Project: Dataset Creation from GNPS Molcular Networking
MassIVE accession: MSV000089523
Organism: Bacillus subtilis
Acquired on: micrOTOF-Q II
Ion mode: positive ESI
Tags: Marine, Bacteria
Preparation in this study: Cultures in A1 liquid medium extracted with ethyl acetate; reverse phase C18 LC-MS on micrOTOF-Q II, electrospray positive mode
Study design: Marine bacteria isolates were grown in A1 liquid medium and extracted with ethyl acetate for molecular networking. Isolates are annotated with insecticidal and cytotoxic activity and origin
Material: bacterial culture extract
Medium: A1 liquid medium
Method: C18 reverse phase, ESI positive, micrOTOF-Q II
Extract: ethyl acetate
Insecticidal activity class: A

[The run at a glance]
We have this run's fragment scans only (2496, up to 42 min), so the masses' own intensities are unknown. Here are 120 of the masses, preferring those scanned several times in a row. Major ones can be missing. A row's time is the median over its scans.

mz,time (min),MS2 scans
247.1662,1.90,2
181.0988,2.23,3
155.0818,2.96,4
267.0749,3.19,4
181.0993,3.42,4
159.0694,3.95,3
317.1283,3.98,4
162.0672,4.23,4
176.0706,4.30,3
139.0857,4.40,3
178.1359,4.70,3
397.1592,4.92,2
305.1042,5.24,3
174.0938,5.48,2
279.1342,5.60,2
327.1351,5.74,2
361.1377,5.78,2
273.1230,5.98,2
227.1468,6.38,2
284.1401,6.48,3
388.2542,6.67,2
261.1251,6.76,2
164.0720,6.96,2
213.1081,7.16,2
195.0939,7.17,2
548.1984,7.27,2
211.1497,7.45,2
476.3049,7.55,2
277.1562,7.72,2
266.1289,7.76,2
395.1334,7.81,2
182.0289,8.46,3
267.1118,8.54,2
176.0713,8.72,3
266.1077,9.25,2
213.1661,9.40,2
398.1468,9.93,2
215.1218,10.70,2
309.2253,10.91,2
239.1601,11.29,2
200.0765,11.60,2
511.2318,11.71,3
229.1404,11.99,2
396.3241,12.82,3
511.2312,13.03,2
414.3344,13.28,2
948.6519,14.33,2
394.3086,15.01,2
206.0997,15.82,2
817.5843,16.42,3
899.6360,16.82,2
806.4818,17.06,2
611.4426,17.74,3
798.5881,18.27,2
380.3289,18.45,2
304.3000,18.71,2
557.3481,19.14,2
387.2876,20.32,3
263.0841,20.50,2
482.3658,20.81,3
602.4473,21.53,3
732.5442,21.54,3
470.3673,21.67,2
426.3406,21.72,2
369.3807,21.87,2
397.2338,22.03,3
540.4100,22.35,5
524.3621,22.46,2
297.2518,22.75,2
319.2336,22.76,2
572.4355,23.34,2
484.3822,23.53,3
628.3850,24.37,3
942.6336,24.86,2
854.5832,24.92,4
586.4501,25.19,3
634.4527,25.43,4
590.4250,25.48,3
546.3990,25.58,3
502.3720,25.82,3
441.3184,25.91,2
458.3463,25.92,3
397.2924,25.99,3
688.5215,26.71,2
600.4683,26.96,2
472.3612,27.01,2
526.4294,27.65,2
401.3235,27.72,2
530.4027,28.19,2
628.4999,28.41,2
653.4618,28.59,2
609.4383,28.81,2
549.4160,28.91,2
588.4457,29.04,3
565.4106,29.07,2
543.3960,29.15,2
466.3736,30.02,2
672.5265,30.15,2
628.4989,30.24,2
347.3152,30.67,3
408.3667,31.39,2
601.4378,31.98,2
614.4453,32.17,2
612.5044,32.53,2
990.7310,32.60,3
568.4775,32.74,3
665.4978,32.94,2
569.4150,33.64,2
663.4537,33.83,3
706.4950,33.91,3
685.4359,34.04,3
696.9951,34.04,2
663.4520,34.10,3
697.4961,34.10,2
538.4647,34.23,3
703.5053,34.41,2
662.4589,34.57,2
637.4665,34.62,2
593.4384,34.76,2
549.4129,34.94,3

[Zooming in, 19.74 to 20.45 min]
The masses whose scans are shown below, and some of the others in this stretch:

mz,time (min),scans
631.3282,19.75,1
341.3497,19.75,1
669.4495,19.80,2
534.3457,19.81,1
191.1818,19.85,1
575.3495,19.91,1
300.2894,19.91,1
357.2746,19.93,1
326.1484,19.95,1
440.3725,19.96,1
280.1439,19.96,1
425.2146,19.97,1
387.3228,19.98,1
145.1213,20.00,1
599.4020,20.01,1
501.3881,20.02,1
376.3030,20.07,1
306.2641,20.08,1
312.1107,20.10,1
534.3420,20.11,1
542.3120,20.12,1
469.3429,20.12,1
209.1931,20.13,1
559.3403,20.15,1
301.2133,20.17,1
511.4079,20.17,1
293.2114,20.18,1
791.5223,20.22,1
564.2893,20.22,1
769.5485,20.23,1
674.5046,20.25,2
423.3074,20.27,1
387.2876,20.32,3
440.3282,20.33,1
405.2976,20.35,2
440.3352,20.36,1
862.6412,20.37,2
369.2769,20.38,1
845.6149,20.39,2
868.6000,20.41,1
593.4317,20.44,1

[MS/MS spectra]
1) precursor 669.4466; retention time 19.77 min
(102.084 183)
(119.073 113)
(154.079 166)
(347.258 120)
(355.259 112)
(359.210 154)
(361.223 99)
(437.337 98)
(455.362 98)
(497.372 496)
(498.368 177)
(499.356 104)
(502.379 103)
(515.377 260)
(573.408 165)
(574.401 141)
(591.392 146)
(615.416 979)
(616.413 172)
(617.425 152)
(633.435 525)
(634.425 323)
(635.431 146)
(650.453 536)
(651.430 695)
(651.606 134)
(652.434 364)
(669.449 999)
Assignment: Best ion formula, uncertain: C39H61N2O7+. (p = 0.59).
Peak formulas, by exact mass:
m/z 669.449 C39H61N2O7+ (precursor)
m/z 651.430 C39H59N2O6+ (loss of H2O)
m/z 616.413 C36H58NO7+ (loss of C3H3N)
m/z 615.416 C39H55N2O4+ (loss of 3 H2O)
m/z 591.392 C33H55N2O7+ (loss of C6H6)
m/z 515.377 C31H51N2O4+ (loss of C8H10O3)
m/z 359.210 C24H27N2O+
m/z 347.258 C22H35O3+

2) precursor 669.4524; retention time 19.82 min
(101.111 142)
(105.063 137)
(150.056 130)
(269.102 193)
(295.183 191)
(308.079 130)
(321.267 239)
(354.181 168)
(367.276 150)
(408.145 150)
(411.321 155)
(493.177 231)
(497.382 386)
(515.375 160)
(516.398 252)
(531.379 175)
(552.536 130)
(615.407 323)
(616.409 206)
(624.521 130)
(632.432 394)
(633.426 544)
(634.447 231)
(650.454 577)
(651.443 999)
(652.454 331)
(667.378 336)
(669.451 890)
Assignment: Neutral losses: H2O to 651.443, 2 H2O to 633.426.

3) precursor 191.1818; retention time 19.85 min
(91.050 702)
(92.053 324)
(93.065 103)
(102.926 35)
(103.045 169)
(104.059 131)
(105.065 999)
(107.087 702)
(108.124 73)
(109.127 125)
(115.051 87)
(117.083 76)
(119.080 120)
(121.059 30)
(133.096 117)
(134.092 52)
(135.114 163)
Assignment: Best ion formula, uncertain: C14H23+. This scan alone may not settle the call. Some main peaks are unassigned, so the spectrum may be mixed.

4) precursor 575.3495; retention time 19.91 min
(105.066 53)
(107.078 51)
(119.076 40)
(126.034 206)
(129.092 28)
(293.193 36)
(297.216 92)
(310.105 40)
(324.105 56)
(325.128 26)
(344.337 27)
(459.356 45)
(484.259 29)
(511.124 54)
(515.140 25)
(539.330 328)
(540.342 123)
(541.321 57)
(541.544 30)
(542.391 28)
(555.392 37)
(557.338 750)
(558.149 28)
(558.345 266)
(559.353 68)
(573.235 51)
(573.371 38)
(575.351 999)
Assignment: Candidate ion formulas, none certain: C28H51N2O10+ 0.31. Neutral losses: H2O to 557.338.

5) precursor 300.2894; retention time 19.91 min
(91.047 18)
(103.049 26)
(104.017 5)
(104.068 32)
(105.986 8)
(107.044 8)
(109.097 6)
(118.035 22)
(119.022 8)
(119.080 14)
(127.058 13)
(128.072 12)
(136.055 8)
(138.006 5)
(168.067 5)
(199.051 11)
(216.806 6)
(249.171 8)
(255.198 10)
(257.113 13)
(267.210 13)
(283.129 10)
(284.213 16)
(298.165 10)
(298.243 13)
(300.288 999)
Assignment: Best ion formula, uncertain: C18H38NO2+.

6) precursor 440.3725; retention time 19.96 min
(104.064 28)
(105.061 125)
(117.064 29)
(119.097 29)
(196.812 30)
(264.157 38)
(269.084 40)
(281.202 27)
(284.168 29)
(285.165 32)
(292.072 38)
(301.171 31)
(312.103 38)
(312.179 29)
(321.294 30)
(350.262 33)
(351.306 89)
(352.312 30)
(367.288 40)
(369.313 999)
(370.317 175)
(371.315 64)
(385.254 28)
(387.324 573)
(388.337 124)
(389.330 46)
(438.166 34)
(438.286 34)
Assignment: C26H50NO4+; most likely C26H46O4 as [M+NH4]+. No structure assigned. (p = 0.81). Class: Steroids and steroid derivatives.
Peak formulas, by exact mass:
m/z 388.337 C22H46NO4+ (loss of C4H4)
m/z 387.324 C26H43O2+ (loss of 2 H2O + NH3)
m/z 369.313 C26H41O+
m/z 351.306 C26H39+
Possible structures for C26H46O4 [M+NH4]+ (probability):
CC(CCC(C)(C)O)C1CCC2C3C(O)CC4CC(O)CCC4(C)C3CC(O)C12C, p=0.31
CCC(O)CCC(C)C1CCC2C3C(O)CC4CC(O)CCC4(C)C3CC(O)C12C, p=0.03
other, p=0.66

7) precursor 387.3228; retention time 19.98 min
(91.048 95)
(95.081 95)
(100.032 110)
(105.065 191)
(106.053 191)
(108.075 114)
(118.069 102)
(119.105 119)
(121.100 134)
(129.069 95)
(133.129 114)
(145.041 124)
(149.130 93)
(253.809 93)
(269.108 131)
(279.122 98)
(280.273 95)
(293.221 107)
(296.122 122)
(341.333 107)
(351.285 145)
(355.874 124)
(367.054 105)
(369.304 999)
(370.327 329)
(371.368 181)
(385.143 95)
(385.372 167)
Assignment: Best ion formula, uncertain: C21H43N2O4+. Some main peaks are unassigned, so the spectrum may be mixed.

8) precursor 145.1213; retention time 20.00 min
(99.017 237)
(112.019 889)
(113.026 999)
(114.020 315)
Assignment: Best ion formula, uncertain: C8H17O2+. This scan alone may not settle the call. Some main peaks are unassigned, so the spectrum may be mixed.

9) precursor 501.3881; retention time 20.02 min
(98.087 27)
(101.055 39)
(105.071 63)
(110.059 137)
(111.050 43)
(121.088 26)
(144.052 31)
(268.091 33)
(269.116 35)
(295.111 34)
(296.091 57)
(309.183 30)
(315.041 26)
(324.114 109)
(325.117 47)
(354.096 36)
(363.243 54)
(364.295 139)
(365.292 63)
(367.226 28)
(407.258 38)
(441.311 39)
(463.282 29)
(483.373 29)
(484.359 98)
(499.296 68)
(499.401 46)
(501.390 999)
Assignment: Neutral losses: NH3 to 484.359, H2O to 483.373.

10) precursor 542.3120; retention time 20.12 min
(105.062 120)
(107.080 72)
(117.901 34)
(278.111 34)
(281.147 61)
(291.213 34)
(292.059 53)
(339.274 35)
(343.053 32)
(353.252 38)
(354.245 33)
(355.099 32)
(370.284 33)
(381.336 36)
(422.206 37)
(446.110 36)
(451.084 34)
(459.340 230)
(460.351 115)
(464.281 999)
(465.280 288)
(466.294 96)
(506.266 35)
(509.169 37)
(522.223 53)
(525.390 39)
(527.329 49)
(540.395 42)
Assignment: Best ion formula, uncertain: C28H48NO7S+. Another ion of the same compound would help confirm this. (p = 0.84).
Peak formulas, by exact mass:
m/z 466.294 C26H44NO4S+ (loss of C2H4O3)
m/z 464.281 C26H42NO4S+ (loss of C2H6O3)

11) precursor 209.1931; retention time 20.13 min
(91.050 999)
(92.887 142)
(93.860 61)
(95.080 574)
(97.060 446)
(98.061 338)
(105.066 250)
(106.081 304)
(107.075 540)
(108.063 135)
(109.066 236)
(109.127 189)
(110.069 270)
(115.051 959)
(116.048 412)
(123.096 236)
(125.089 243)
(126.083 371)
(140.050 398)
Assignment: By mass alone: 109.066 C7H9O+.

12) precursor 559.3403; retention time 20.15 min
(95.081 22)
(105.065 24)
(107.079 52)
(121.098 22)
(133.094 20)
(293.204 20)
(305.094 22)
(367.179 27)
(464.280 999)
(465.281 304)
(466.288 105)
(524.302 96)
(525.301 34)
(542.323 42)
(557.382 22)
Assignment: Tentatively CC(=O)OC1CCC2(C)C(C1)CC(O)C1C2CCC2(C)C(C(C)CCC(=O)NCCS(=O)(=O)O)CCC12 or a related isomer (C28H47NO7S, [M+NH4]+). (p = 0.50). Class: Steroids and steroid derivatives.
Peak formulas, by exact mass:
m/z 524.302 C28H46NO6S+ (loss of H2O + NH3)
m/z 464.280 C26H42NO4S+
Possible structures for C28H47NO7S [M+NH4]+ (probability):
CC(=O)OC1CCC2(C)C(C1)CC(O)C1C2CCC2(C)C(C(C)CCC(=O)NCCS(=O)(=O)O)CCC12, p=0.39
CC(=O)OC1CCC2(C)C(CCC3C2CC(O)C2(C)C(C(C)CCC(=O)NCCS(=O)(=O)O)CCC32)C1 (in silico), p=0.05
other, p=0.56

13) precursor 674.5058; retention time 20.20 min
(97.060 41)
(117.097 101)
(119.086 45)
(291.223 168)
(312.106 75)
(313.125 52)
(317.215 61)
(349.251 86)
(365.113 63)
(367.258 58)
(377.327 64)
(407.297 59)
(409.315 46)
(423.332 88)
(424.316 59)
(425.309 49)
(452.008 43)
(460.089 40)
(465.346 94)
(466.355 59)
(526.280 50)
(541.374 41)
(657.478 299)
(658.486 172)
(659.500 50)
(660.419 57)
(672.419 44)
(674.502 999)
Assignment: Candidate ion formulas, none certain: C39H68N3O6+ 0.14; C37H73NO7P+ 0.10. Neutral losses: NH3 to 657.478.

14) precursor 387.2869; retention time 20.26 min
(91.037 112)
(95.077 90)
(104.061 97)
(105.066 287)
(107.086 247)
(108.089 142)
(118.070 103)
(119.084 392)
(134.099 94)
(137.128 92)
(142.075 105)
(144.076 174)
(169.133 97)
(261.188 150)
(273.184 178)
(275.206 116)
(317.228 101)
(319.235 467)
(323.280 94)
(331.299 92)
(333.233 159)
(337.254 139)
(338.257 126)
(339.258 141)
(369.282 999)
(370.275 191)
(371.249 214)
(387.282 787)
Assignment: By mass alone: 107.086 C8H11+, 91.037 C3H7O3+.

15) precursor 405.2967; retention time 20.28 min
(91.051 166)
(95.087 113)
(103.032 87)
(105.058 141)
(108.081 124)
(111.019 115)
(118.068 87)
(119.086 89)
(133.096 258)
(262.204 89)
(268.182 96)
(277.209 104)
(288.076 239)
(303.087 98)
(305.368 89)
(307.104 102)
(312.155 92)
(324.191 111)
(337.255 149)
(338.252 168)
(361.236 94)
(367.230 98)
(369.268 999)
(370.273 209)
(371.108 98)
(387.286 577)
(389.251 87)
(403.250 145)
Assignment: Best ion formula, uncertain: C25H41O4+. This scan alone may not settle the call. Some main peaks are unassigned, so the spectrum may be mixed.

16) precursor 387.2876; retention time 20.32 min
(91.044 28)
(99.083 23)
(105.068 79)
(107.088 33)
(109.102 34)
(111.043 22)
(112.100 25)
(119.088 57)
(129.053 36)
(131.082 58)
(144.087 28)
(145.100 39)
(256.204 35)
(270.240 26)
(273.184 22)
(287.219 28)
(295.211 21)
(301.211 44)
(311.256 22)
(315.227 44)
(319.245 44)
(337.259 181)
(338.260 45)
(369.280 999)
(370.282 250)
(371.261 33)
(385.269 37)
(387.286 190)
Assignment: Best ion formula, uncertain: C25H39O3+. (p = 0.68).
Peak formulas, by exact mass:
m/z 387.286 C25H39O3+ (precursor)
m/z 369.280 C25H37O2+ (loss of H2O)
m/z 315.227 C21H31O2+ (loss of C4H8O)
m/z 105.068 C8H9+

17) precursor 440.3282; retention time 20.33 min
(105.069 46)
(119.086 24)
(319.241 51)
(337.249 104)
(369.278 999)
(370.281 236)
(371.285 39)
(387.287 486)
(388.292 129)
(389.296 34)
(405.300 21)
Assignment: Candidate ion formulas, none certain: C27H42N3O2+ 0.21.

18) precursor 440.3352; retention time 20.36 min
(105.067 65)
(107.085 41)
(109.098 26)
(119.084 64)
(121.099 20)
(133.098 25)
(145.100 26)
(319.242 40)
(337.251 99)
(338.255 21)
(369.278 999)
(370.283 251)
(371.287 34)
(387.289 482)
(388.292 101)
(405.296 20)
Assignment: Formula C25H42O5, ion [M+NH4]+. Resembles Cholic Acid, Methyl Ester (C(CC(C)C1CCC2C3C(O)CC4CC(O)CCC4(C)C3CC(O)C12C)C(=O)OC) but not peak for peak; possibly an isomer. Compound class: Lipids and lipid-like molecules / Steroids and steroid derivatives.
Peak formulas, by exact mass:
m/z 387.289 C25H39O3+ (loss of 2 H2O + NH3)
m/z 369.278 C25H37O2+
m/z 337.251 C24H33O+

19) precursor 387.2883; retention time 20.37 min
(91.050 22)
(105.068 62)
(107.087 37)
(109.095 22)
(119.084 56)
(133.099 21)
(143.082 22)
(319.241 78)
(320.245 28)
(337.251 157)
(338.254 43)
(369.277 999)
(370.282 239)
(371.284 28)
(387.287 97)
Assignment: Comes out with scan 18, and the two masses fit one molecule, C25H42O5, as [M+NH4]+ there and [M+H-2H2O]+ here. So this ion is probably C25H39O3+.
Peak formulas, by exact mass:
m/z 387.287 C25H39O3+ (precursor)
m/z 369.277 C25H37O2+ (loss of H2O)
m/z 337.251 C24H33O+
m/z 319.241 C24H31+
m/z 119.084 C9H11+
m/z 105.068 C8H9+

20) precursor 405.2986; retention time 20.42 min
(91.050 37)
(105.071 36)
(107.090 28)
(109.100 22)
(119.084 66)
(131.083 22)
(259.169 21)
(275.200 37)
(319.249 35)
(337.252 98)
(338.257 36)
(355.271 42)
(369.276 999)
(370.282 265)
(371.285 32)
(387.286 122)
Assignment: Comes out with scan 18, and the two masses fit one molecule, C25H42O5, as [M+NH4]+ there and [M+H-H2O]+ here. The ion is then C25H41O4+.
Peak formulas, by exact mass:
m/z 387.286 C25H39O3+ (loss of H2O)
m/z 369.276 C25H37O2+ (loss of 2 H2O)
m/z 337.252 C24H33O+
m/z 119.084 C9H11+

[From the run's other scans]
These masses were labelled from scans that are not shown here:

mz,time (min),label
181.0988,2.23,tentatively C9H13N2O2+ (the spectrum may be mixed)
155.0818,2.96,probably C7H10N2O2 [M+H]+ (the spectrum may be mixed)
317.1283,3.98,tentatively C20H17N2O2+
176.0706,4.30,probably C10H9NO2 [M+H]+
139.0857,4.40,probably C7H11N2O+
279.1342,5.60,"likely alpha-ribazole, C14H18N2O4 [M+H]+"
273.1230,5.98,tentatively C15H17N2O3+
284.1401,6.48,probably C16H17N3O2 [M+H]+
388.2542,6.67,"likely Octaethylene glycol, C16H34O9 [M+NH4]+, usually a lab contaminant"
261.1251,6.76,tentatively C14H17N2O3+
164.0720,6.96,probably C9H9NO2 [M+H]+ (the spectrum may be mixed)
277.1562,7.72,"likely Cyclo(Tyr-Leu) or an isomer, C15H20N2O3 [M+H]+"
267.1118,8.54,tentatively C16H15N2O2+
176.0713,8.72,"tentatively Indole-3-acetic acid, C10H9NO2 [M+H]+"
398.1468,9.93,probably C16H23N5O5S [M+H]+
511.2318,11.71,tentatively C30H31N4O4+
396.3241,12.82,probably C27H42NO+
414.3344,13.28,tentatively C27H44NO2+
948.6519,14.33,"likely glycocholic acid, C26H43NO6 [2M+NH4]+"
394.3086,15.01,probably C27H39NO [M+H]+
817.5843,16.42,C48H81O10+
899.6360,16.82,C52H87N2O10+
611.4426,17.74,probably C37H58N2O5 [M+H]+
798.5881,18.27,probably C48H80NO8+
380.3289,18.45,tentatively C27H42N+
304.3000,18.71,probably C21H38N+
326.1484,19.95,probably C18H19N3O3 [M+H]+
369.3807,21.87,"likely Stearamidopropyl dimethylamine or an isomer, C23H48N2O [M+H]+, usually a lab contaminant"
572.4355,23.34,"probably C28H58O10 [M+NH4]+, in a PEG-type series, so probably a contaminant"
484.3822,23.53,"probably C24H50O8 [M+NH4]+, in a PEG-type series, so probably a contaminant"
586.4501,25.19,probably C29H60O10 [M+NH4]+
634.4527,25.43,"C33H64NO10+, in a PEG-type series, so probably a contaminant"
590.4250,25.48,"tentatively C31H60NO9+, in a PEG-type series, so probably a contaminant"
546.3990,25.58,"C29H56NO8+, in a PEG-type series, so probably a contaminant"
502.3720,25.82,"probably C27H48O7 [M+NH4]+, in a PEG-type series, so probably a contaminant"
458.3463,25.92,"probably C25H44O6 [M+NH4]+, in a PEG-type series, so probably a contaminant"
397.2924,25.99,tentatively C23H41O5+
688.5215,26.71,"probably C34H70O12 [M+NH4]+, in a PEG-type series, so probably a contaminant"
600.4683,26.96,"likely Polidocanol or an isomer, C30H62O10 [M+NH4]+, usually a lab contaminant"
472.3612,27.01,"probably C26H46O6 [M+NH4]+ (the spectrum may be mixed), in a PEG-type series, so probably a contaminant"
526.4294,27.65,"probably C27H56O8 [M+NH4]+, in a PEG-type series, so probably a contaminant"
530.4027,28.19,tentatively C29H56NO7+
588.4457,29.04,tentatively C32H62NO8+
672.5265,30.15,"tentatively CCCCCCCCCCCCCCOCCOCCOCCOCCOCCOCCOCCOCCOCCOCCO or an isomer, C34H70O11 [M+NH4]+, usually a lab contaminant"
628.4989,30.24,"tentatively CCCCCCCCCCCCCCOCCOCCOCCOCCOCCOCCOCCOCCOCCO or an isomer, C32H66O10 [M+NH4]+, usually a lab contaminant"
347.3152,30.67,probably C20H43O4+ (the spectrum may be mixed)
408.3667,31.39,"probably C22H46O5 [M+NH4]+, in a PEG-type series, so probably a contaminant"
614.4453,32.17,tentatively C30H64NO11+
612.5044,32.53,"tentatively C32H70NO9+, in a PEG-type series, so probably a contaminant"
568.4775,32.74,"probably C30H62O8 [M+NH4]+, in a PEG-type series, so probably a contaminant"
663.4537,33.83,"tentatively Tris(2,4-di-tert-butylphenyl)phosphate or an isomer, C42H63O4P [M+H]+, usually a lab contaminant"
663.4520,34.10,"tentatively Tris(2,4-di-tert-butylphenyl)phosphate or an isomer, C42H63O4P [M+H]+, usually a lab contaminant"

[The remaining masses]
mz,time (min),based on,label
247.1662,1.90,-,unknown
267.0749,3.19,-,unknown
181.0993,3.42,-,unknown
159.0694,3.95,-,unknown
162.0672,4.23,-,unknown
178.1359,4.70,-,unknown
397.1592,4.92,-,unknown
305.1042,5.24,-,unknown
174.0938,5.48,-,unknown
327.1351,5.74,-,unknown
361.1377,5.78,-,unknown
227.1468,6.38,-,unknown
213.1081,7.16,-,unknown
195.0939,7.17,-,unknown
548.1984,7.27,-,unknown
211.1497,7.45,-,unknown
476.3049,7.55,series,"probably a PEG-type polymer or detergent, one of a series 44.026 Da apart in neutral mass"
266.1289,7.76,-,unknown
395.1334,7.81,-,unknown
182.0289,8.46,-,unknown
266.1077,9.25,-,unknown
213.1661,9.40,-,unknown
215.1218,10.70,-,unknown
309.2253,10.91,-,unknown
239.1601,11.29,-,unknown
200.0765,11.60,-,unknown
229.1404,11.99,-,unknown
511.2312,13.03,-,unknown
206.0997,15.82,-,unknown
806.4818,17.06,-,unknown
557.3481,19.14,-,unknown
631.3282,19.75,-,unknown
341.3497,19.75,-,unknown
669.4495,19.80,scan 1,tentatively C39H61N2O7+
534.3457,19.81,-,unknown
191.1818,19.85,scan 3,tentatively C14H23+ (the spectrum may be mixed)
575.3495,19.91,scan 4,unknown
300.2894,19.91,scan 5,tentatively C18H38NO2+
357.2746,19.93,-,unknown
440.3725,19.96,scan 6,probably C26H46O4 [M+NH4]+
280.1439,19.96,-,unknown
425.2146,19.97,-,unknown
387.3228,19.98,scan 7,tentatively C21H43N2O4+ (the spectrum may be mixed)
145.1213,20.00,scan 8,tentatively C8H17O2+ (the spectrum may be mixed)
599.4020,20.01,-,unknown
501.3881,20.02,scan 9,unknown
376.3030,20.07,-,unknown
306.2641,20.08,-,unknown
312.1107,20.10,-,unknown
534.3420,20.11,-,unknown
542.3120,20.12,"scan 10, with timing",probably [M+H]+ of the molecule that gives 559.3403 (C28H47NO7S)
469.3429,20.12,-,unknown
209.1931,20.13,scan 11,unknown
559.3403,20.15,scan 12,"tentatively CC(=O)OC1CCC2(C)C(C1)CC(O)C1C2CCC2(C)C(C(C)CCC(=O)NCCS(=O)(=O)O)CCC12 or an isomer, C28H47NO7S [M+NH4]+"
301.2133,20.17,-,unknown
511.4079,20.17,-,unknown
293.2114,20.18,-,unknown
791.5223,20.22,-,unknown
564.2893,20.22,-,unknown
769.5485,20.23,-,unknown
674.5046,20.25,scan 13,unknown
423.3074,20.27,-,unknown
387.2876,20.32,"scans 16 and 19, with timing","probably [M+H-2H2O]+ of the molecule that gives 440.3352 (tentatively Cholic Acid, Methyl Ester or an isomer)"
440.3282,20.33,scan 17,unknown
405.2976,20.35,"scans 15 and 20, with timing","probably [M+H-H2O]+ of the molecule that gives 440.3352 (tentatively Cholic Acid, Methyl Ester or an isomer)"
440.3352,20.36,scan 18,"tentatively Cholic Acid, Methyl Ester or an isomer, C25H42O5 [M+NH4]+"
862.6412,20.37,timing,"probably [2M+NH4]+ of the molecule that gives 440.3352 (tentatively Cholic Acid, Methyl Ester or an isomer)"
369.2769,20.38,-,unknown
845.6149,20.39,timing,"probably [2M+H]+ of the molecule that gives 440.3352 (tentatively Cholic Acid, Methyl Ester or an isomer)"
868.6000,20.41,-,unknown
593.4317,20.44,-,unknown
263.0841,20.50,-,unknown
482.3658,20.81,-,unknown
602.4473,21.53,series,"probably a PEG-type polymer or detergent, one of a series 44.026 Da apart in neutral mass"
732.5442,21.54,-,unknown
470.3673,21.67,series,"probably a PEG-type polymer or detergent, one of a series 44.026 Da apart in neutral mass"
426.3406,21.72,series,"probably a PEG-type polymer or detergent, one of a series 44.026 Da apart in neutral mass"
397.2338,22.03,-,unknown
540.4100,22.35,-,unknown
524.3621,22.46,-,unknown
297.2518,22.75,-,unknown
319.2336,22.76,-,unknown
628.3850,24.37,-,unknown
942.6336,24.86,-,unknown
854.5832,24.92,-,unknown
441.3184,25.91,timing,"probably [M+H]+ of the molecule that gives 458.3463 (C25H44O6), in a PEG-type series, so probably a contaminant"
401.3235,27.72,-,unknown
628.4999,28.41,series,"probably a PEG-type polymer or detergent, one of a series 44.026 Da apart in neutral mass"
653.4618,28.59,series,"probably a PEG-type polymer or detergent, one of a series 44.026 Da apart in neutral mass"
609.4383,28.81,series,"probably a PEG-type polymer or detergent, one of a series 44.026 Da apart in neutral mass"
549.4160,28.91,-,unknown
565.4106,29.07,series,"probably a PEG-type polymer or detergent, one of a series 44.026 Da apart in neutral mass"
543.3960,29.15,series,"probably a PEG-type polymer or detergent, one of a series 44.026 Da apart in neutral mass"
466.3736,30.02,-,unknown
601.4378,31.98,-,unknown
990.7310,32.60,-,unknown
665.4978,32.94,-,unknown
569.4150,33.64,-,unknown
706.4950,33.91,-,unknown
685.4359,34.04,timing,"probably [M+Na]+ of the molecule that gives 663.4520 (tentatively Tris(2,4-di-tert-butylphenyl)phosphate or an isomer), usually a lab contaminant"
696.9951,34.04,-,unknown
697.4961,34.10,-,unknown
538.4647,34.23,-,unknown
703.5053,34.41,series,"probably a PEG-type polymer or detergent, one of a series 44.026 Da apart in neutral mass"
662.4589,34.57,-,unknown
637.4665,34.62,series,"probably a PEG-type polymer or detergent, one of a series 44.026 Da apart in neutral mass"
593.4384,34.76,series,"probably a PEG-type polymer or detergent, one of a series 44.026 Da apart in neutral mass"
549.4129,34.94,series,"probably a PEG-type polymer or detergent, one of a series 44.026 Da apart in neutral mass"

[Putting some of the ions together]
- At 20.15 min, 2 masses probably come from one molecule, tentatively CC(=O)OC1CCC2(C)C(C1)CC(O)C1C2CCC2(C)C(C(C)CCC(=O)NCCS(=O)(=O)O)CCC12 or an isomer (C28H47NO7S): 559.3403 [M+NH4]+ and 542.3120 [M+H]+.
- At 20.36 min, 5 masses probably come from one molecule, tentatively Cholic Acid, Methyl Ester or an isomer (C25H42O5): 440.3352 [M+NH4]+, 405.2976 [M+H-H2O]+, 387.2876 [M+H-2H2O]+, 845.6149 [2M+H]+ and 862.6412 [2M+NH4]+.
- At 25.92 min, 2 masses probably come from one molecule, C25H44O6, in a PEG-type series, so probably a contaminant: 458.3463 [M+NH4]+ and 441.3184 [M+H]+.
- At 34.10 min, 2 masses probably come from one molecule, tentatively Tris(2,4-di-tert-butylphenyl)phosphate or an isomer (C42H63O4P), usually a lab contaminant: 663.4520 [M+H]+ and 685.4359 [M+Na]+.